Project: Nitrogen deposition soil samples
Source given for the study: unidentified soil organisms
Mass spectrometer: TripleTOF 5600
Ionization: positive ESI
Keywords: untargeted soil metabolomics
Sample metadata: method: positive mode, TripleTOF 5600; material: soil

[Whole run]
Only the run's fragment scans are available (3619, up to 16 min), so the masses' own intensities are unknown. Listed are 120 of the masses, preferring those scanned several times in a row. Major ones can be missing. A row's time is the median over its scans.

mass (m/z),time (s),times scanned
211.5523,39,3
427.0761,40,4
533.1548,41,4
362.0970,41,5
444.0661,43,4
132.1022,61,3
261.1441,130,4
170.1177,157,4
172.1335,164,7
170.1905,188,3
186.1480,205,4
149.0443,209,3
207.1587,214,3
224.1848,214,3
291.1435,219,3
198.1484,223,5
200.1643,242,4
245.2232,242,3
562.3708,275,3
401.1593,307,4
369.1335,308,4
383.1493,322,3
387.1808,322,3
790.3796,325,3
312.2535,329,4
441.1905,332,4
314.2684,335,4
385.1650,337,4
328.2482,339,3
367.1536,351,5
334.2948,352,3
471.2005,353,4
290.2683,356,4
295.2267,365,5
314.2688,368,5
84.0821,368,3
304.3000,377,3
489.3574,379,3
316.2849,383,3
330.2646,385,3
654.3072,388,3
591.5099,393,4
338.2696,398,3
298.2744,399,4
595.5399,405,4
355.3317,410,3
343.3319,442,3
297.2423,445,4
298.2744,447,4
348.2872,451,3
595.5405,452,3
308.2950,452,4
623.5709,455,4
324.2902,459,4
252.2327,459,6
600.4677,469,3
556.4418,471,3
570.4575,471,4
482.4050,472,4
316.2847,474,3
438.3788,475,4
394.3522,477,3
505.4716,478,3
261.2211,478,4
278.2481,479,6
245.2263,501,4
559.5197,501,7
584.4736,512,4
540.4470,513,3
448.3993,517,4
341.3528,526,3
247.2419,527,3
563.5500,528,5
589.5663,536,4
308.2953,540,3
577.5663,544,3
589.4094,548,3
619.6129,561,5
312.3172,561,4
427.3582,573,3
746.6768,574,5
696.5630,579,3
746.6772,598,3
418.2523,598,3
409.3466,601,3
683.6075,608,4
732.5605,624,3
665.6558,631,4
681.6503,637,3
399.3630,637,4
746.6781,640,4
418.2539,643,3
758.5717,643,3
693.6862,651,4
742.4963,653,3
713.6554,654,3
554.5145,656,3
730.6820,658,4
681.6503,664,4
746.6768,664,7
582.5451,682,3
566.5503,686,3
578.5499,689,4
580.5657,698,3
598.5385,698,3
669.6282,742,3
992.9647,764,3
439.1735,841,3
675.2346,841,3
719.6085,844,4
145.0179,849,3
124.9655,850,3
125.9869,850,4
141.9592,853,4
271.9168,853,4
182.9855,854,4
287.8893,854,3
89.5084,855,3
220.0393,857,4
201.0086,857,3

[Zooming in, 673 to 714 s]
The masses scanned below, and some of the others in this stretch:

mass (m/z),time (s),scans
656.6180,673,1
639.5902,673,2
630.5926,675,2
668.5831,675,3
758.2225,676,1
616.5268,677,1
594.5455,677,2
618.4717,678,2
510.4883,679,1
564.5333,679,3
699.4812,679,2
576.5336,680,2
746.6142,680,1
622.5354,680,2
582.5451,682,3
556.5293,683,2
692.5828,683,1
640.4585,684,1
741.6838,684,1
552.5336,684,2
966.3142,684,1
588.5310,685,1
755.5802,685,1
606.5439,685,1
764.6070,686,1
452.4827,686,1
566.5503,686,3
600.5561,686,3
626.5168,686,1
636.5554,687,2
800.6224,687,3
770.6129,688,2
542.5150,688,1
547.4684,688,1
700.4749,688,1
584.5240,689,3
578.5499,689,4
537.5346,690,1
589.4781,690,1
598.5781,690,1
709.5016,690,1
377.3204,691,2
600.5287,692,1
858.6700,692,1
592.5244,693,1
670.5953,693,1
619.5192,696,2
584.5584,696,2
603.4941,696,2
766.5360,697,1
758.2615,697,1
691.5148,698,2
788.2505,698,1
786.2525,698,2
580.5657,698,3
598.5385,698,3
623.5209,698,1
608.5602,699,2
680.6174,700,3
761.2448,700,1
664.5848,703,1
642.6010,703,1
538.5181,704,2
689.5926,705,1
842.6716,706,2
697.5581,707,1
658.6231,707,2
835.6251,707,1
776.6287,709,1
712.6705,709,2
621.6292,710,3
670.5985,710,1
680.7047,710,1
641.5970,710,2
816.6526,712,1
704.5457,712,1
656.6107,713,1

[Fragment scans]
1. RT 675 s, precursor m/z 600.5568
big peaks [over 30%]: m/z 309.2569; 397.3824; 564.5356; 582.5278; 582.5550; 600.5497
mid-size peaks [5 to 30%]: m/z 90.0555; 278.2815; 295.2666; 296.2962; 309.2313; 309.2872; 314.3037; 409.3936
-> Precursor loses 2 H2O to 564.5356. Ranked ion formulas (unconfirmed): C36H74NO5+, score 0.50. Under C36H74NO5+: assigned product ions: 564.5356 C36H70NO3+, 314.3037 C19H40NO2+, 309.2569 C23H33+, 296.2962 C19H38NO+.

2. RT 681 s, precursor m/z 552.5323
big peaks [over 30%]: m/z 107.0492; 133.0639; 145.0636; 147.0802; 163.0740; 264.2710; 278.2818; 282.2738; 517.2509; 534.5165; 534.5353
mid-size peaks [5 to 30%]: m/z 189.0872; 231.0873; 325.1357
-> Not annotated.

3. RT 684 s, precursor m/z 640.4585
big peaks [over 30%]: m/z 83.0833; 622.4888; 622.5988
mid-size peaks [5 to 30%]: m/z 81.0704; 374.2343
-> Best ion formula, uncertain: C34H67NNaO6S+. Another ion of the same compound would help confirm this.

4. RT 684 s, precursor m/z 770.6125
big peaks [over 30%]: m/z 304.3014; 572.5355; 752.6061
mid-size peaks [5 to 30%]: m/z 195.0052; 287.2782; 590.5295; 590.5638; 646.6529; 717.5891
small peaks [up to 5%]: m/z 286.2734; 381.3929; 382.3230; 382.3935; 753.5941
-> Ion C44H84NO9+, likely [M+H]+ of C44H83NO9; structure open.
Peaks:
286.2734 = C17H36NO2+
304.3014 = C21H38N+
590.5295 = C41H68NO+
717.5891 = C41H81O9+
752.6061 = C44H82NO8+

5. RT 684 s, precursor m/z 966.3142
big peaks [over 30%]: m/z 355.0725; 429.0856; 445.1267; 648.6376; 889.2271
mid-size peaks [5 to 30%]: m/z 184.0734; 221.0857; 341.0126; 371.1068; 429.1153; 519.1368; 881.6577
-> Likely siloxane background ion.

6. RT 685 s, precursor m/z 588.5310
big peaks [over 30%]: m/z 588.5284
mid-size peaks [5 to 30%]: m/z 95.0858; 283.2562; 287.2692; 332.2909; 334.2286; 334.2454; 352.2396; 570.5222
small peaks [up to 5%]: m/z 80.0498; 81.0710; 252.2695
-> Precursor loses H2O to 570.5222. Low-mass fragments fit 95.0858 C7H11+, 81.0710 C6H9+, 80.0498 C5H6N+. Ranked ion formulas (unconfirmed): C33H70N3O5+, score 0.08.

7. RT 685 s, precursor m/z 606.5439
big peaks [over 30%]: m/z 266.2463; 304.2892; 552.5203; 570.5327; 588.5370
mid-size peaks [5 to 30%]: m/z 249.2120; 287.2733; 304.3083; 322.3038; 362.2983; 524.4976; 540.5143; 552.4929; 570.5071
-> Best ion formula, uncertain: C38H72NO4+. This scan alone may not settle the call.

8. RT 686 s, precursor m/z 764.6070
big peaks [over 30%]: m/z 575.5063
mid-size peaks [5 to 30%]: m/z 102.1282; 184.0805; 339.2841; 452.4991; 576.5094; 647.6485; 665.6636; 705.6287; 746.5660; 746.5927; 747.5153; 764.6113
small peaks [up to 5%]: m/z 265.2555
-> A weak lead: PC 34:0, C42H84NO8P, [M+H]+. What was isolated is the M+2 isotope of that ion.

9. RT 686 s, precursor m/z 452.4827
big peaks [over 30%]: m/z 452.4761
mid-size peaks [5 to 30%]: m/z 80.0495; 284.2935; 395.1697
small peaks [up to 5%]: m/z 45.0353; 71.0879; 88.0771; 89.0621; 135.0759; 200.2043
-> Low-mass fragments fit 80.0495 C5H6N+. Ranked ion formulas (unconfirmed): C30H62NO+, score 0.60. The first would be C30H61NO as [M+H]+.

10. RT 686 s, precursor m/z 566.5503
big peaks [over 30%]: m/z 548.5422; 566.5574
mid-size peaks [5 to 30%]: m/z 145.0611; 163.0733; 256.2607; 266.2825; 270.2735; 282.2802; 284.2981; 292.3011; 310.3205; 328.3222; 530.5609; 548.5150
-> Ion C36H72NO3+, likely [M+H]+ of C36H71NO3; structure open.
Peaks:
282.2802 = C18H36NO+
292.3011 = C20H38N+
328.3222 = C20H42NO2+
548.5422 = C36H70NO2+
566.5574 = C36H72NO3+ (precursor)

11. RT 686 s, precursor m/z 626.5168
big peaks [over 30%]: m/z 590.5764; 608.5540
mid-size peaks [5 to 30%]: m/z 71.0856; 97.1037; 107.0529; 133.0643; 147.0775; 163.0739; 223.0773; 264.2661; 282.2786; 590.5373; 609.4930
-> Precursor loses NH3 to 609.4930. Low-mass fragments fit 71.0856 C5H11+.

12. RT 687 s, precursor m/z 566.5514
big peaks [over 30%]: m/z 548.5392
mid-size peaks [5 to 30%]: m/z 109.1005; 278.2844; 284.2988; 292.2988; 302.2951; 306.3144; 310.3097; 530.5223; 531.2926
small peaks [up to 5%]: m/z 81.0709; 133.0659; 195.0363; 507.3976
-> Ion C36H72NO3+, likely [M+H]+ of C36H71NO3; structure open.
Peaks:
109.1005 = C8H13+
133.0659 = C9H9O+
278.2844 = C19H36N+
292.2988 = C20H38N+
306.3144 = C21H40N+
310.3097 = C20H40NO+
548.5392 = C36H70NO2+

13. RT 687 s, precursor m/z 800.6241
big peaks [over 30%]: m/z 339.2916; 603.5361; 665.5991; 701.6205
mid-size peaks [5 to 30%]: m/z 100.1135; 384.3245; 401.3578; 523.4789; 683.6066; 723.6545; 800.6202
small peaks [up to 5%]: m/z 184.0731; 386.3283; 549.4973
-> The ion is best explained as C45H86NO10+.
Peaks:
339.2916 = C21H39O3+
603.5361 = C39H71O4+
800.6202 = C45H86NO10+ (precursor)

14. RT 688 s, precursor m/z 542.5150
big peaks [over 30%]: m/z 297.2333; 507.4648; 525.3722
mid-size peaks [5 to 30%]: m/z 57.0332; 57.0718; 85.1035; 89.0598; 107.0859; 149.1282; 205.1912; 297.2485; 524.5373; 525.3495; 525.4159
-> Best ion formula, uncertain: C33H68NO4+. Much of the strong signal is not assigned to this ion.

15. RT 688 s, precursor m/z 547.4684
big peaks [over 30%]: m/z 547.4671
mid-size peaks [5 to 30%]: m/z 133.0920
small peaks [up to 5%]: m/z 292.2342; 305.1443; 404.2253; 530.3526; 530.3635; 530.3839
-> Best ion formula, uncertain: C33H64NaO4+. Another ion of the same compound would help confirm this.

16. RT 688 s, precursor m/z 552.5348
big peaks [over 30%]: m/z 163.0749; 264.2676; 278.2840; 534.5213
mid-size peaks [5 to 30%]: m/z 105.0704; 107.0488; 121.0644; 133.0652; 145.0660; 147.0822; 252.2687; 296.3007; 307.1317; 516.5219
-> Lipid: Cer 35:1;O2 (C35H69NO3, [M+H]+).
Peaks:
105.0704 = C8H9+
107.0488 = C7H7O+
121.0644 = C8H9O+
133.0652 = C9H9O+
252.2687 = C17H34N+
264.2676 = C18H34N+
278.2840 = C19H36N+

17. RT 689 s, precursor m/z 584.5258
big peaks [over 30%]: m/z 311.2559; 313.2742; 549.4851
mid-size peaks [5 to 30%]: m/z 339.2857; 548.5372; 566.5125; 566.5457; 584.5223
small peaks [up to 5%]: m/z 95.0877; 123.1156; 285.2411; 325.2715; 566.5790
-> Lipid: DG 16:0_16:1 (C35H66O5, [M+NH4]+). Double-bond positions are not determined.
Peaks:
313.2742 = C19H37O3+
549.4851 = C35H65O4+
566.5125 = C35H68NO4+
584.5223 = C35H70NO5+ (precursor)

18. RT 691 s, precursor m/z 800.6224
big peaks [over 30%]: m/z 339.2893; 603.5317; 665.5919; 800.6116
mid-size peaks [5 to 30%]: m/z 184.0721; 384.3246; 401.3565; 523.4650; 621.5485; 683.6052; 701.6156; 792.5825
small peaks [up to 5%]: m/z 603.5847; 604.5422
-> The ion is best explained as C45H86NO10+.
Peaks:
339.2893 = C21H39O3+
603.5317 = C39H71O4+
621.5485 = C39H73O5+

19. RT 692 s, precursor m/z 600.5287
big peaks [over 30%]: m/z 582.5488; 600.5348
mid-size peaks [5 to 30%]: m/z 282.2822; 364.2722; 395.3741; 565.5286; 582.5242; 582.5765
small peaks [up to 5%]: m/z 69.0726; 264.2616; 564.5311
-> Best ion formula, uncertain: C37H71NNaO3+. Another ion of the same compound would help confirm this.

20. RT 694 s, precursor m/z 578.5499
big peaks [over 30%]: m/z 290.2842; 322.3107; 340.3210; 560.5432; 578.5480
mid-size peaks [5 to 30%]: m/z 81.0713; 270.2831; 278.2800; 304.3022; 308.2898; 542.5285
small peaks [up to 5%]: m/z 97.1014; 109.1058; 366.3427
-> Ion C37H72NO3+, likely [M+H]+ of C37H71NO3; structure open.
Peaks:
97.1014 = C7H13+
290.2842 = C20H36N+
304.3022 = C21H38N+
322.3107 = C21H40NO+
340.3210 = C21H42NO2+
542.5285 = C37H68NO+
560.5432 = C37H70NO2+
578.5480 = C37H72NO3+ (precursor)

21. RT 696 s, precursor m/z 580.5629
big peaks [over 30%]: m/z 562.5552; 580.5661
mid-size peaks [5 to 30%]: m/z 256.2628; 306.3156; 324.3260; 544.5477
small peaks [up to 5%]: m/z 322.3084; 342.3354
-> Composition C37H74NO3+; not identified further. Class: Sphingolipids.
Peaks:
256.2628 = C16H34NO+
306.3156 = C21H40N+
324.3260 = C21H42NO+
544.5477 = C37H70NO+
562.5552 = C37H72NO2+
580.5661 = C37H74NO3+ (precursor)

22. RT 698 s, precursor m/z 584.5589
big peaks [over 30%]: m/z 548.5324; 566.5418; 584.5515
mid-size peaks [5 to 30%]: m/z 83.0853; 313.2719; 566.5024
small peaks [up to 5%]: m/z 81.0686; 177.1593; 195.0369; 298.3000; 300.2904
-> Composition C36H74NO4+; not identified further. This scan alone may not settle the call.

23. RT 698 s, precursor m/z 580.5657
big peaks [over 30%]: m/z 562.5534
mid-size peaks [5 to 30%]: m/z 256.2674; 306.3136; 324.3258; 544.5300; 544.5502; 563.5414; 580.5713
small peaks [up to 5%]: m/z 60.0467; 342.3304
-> Precursor loses H2O to 562.5534. Ranked ion formulas (unconfirmed): C37H74NO3+, score 0.92. The first would be C37H73NO3 as [M+H]+. Under C37H74NO3+: peaks explained: 563.5414 C37H71O3+, 562.5534 C37H72NO2+, 324.3258 C21H42NO+.

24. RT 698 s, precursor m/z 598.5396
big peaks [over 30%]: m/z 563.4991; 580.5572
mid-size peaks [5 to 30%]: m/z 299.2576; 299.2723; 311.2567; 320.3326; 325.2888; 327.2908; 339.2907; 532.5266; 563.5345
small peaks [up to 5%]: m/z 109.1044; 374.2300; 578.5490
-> DG 33:1, C36H68O5, [M+NH4]+; diacylglycerol by its class-specific fragments. Sum composition; the individual chains are not resolved.
Peaks:
299.2576 = C18H35O3+
299.2723 = C22H35+
311.2567 = C19H35O3+
320.3326 = C22H42N+
325.2888 = C24H37+
327.2908 = C20H39O3+
339.2907 = C21H39O3+

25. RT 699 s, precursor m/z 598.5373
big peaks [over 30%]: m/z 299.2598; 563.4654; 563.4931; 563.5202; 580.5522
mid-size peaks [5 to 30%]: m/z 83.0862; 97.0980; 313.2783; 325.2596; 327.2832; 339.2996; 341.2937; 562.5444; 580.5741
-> Composition C36H72NO5+; not identified further. This scan alone may not settle the call.

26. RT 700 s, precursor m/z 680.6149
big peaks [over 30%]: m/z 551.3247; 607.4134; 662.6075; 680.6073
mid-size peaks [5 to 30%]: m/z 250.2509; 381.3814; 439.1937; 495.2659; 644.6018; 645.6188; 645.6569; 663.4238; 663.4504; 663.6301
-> Composition C42H82NO5+; not identified further. This scan alone may not settle the call.

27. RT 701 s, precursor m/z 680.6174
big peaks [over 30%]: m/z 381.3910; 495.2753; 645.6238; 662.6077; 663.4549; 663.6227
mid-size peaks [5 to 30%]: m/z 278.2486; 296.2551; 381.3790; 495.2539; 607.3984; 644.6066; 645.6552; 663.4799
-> Probably Cer 42:2;O4, C42H81NO5, as [M+H]+.

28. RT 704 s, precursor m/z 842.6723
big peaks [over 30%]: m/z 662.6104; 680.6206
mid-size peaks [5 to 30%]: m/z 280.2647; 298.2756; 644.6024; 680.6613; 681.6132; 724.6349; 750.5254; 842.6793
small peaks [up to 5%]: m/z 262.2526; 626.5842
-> A weak lead: HexCer 42:2;O4, C48H91NO10, [M+H]+.
Peaks:
262.2526 = C18H32N+
280.2647 = C18H34NO+
298.2756 = C18H36NO2+
644.6024 = C42H78NO3+
662.6104 = C42H80NO4+
680.6206 = C42H82NO5+
842.6793 = C48H92NO10+ (precursor)

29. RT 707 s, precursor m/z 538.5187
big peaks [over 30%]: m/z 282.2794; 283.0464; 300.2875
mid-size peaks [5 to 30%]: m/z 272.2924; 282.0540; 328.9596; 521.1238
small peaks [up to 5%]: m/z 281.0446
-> Best ion formula, uncertain: C34H68NO3+. This scan alone may not settle the call.

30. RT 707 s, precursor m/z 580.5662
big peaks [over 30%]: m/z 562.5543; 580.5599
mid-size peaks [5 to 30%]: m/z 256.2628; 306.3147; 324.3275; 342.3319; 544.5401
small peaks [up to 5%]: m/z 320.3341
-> A weak lead: Cer 37:1;O2, C37H73NO3, [M+H]+.
Peaks:
256.2628 = C16H34NO+
306.3147 = C21H40N+
324.3275 = C21H42NO+
562.5543 = C37H72NO2+

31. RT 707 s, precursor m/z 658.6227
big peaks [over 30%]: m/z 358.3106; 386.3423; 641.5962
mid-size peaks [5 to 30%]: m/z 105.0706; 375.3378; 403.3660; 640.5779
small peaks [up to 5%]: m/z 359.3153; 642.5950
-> Best ion formula, uncertain: C42H80N3O2+.
Peaks:
105.0706 = C8H9+
358.3106 = C24H40NO+
375.3378 = C24H43N2O+
386.3423 = C26H44NO+
641.5962 = C42H77N2O2+
Possible structures for C42H76N2O2 [M+NH4]+ (probability):
CCCCCCCCCCCCCCCCCC(=O)NCc1cccc(CNC(=O)CCCCCCCCCCCCCCC)c1 (in silico): 0.20
none of these: 0.80

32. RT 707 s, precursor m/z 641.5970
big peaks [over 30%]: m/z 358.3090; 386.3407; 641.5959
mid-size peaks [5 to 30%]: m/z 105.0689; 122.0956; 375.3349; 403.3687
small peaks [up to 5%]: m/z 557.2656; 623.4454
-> Ion C42H77N2O2+, likely [M+H]+ of C42H76N2O2; structure open.
Peaks:
122.0956 = C8H12N+
358.3090 = C24H40NO+
386.3407 = C26H44NO+
403.3687 = C26H47N2O+
641.5959 = C42H77N2O2+ (precursor)
Possible structures for C42H76N2O2 [M+H]+ (probability):
CCCCCCCCCCCCCCCCCC(=O)NCc1cccc(CNC(=O)CCCCCCCCCCCCCCC)c1 (in silico): 0.21
none of these: 0.79

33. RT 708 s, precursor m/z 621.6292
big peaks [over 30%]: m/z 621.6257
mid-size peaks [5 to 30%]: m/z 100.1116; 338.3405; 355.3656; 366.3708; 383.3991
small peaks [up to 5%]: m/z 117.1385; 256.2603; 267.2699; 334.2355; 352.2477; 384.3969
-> Ion C40H81N2O2+, likely [M+H]+ of C40H80N2O2; structure open.
Peaks:
100.1116 = C6H14N+
117.1385 = C6H17N2+
338.3405 = C22H44NO+
383.3991 = C24H51N2O+
621.6257 = C40H81N2O2+ (precursor)
Possible structures for C40H80N2O2 [M+H]+ (probability):
CCCCCCCCCCCCCCCCCC(=O)NCCCCCCNC(=O)CCCCCCCCCCCCCCC (in silico): 0.19
N-[(5R)-5-(hexadecanoylamino)hexyl]octadecanamide, CCCCCCCCCCCCCCCCCC(=O)NCCCCC(C)NC(=O)CCCCCCCCCCCCCCC: 0.07
N-[(2R)-6-(hexadecanoylamino)hexan-2-yl]octadecanamide, CCCCCCCCCCCCCCCCCC(=O)NC(C)CCCCNC(=O)CCCCCCCCCCCCCCC: 0.04
none of these: 0.70

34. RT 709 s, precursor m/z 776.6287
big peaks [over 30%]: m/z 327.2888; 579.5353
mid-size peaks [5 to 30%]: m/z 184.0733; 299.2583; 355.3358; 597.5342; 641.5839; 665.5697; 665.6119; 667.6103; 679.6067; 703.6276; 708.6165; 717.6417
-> Level 3: MGDG 17:0_17:0 | C43H82O10 | [M+NH4]+. The spectrum gives chain length, not branching or attachment site.
Peaks:
299.2583 = C18H35O3+
327.2888 = C20H39O3+
355.3358 = C26H43+
579.5353 = C37H71O4+
665.5697 = C41H77O6+
665.6119 = C42H81O5+

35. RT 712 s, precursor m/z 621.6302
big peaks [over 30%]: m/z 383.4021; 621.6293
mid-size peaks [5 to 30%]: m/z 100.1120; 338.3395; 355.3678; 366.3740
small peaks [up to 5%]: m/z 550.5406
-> Ion C40H81N2O2+, likely [M+H]+ of C40H80N2O2; structure open.
Peaks:
100.1120 = C6H14N+
355.3678 = C22H47N2O+
366.3740 = C24H48NO+
383.4021 = C24H51N2O+
621.6293 = C40H81N2O2+ (precursor)
Possible structures for C40H80N2O2 [M+H]+ (probability):
CCCCCCCCCCCCCCCCCC(=O)NCCCCCCNC(=O)CCCCCCCCCCCCCCC (in silico): 0.19
N-[(5R)-5-(hexadecanoylamino)hexyl]octadecanamide, CCCCCCCCCCCCCCCCCC(=O)NCCCCC(C)NC(=O)CCCCCCCCCCCCCCC: 0.07
N-[(2R)-6-(hexadecanoylamino)hexan-2-yl]octadecanamide, CCCCCCCCCCCCCCCCCC(=O)NC(C)CCCCNC(=O)CCCCCCCCCCCCCCC: 0.04
none of these: 0.70

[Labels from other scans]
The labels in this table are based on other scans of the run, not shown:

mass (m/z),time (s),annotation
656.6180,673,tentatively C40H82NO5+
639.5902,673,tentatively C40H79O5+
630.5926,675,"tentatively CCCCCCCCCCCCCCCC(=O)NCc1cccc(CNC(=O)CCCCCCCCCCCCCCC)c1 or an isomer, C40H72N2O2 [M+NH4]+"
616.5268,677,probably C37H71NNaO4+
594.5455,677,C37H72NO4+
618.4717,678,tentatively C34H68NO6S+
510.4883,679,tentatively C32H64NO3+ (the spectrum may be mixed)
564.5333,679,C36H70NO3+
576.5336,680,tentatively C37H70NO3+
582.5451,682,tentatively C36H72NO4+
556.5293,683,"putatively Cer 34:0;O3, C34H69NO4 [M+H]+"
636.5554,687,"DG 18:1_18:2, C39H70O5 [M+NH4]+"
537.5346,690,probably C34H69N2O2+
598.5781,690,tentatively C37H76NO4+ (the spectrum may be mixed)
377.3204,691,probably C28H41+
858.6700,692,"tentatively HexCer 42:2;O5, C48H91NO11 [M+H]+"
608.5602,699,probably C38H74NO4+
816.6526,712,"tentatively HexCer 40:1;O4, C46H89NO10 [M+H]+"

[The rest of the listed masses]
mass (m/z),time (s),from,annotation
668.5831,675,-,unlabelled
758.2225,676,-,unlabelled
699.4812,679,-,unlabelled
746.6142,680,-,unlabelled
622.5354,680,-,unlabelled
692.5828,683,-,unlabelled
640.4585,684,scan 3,tentatively C34H67NNaO6S+
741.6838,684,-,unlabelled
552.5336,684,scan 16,"Cer 35:1;O2, C35H69NO3 [M+H]+"
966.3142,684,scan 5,probably a siloxane background ion
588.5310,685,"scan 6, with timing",probably [M+Na]+ of the molecule that gives 566.5503 (C36H71NO3)
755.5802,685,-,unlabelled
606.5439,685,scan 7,tentatively C38H72NO4+
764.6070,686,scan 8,perhaps an isotope peak of C42H85NO8P+
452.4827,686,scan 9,unlabelled
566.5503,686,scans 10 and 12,probably C36H71NO3 [M+H]+
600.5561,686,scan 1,unlabelled
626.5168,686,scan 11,unlabelled
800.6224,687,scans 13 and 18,C45H86NO10+
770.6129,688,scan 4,probably C44H83NO9 [M+H]+
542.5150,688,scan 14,tentatively C33H68NO4+ (the spectrum may be mixed)
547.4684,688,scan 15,tentatively C33H64NaO4+
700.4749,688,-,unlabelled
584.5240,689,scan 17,"DG 16:0_16:1, C35H66O5 [M+NH4]+"
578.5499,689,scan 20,probably C37H71NO3 [M+H]+
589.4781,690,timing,probably [M+Na]+ of the molecule that gives 584.5240 (DG 16:0_16:1)
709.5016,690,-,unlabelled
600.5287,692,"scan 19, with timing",probably [M+Na]+ of the molecule that gives 578.5499 (C37H71NO3)
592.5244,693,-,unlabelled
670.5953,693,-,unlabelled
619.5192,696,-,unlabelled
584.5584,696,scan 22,probably C36H74NO4+
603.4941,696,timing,probably [M+Na]+ of the molecule that gives 598.5385 (DG 33:1)
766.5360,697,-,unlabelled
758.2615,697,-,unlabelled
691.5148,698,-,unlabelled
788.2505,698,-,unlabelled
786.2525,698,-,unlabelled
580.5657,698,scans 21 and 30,"tentatively Cer 37:1;O2, C37H73NO3 [M+H]+"
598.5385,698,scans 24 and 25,"DG 33:1, C36H68O5 [M+NH4]+"
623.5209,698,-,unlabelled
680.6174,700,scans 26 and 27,"likely Cer 42:2;O4, C42H81NO5 [M+H]+"
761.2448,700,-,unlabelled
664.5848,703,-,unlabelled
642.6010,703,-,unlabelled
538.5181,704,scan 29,tentatively C34H68NO3+
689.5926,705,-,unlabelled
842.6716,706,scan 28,"tentatively HexCer 42:2;O4, C48H91NO10 [M+H]+"
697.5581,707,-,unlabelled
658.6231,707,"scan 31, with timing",probably [M+NH4]+ of the molecule that gives 641.5970 (C42H76N2O2)
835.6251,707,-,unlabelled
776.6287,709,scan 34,"MGDG 17:0_17:0, C43H82O10 [M+NH4]+"
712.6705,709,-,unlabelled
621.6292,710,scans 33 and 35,probably C40H80N2O2 [M+H]+
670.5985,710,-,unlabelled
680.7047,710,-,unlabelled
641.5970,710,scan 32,probably C42H76N2O2 [M+H]+
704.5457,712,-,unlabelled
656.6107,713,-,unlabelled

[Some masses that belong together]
- At 686 s, 2 masses probably come from one molecule, C36H71NO3: 566.5503 [M+H]+ and 588.5310 [M+Na]+.
- At 689 s, 2 masses probably come from one molecule, DG 16:0_16:1 (C35H66O5): 584.5240 [M+NH4]+ and 589.4781 [M+Na]+.
- At 689 s, 2 masses probably come from one molecule, C37H71NO3: 578.5499 [M+H]+ and 600.5287 [M+Na]+.
- At 698 s, 2 masses probably come from one molecule, DG 33:1 (C36H68O5): 598.5385 [M+NH4]+ and 603.4941 [M+Na]+.
- At 710 s, 2 masses probably come from one molecule, C42H76N2O2: 641.5970 [M+H]+ and 658.6231 [M+NH4]+.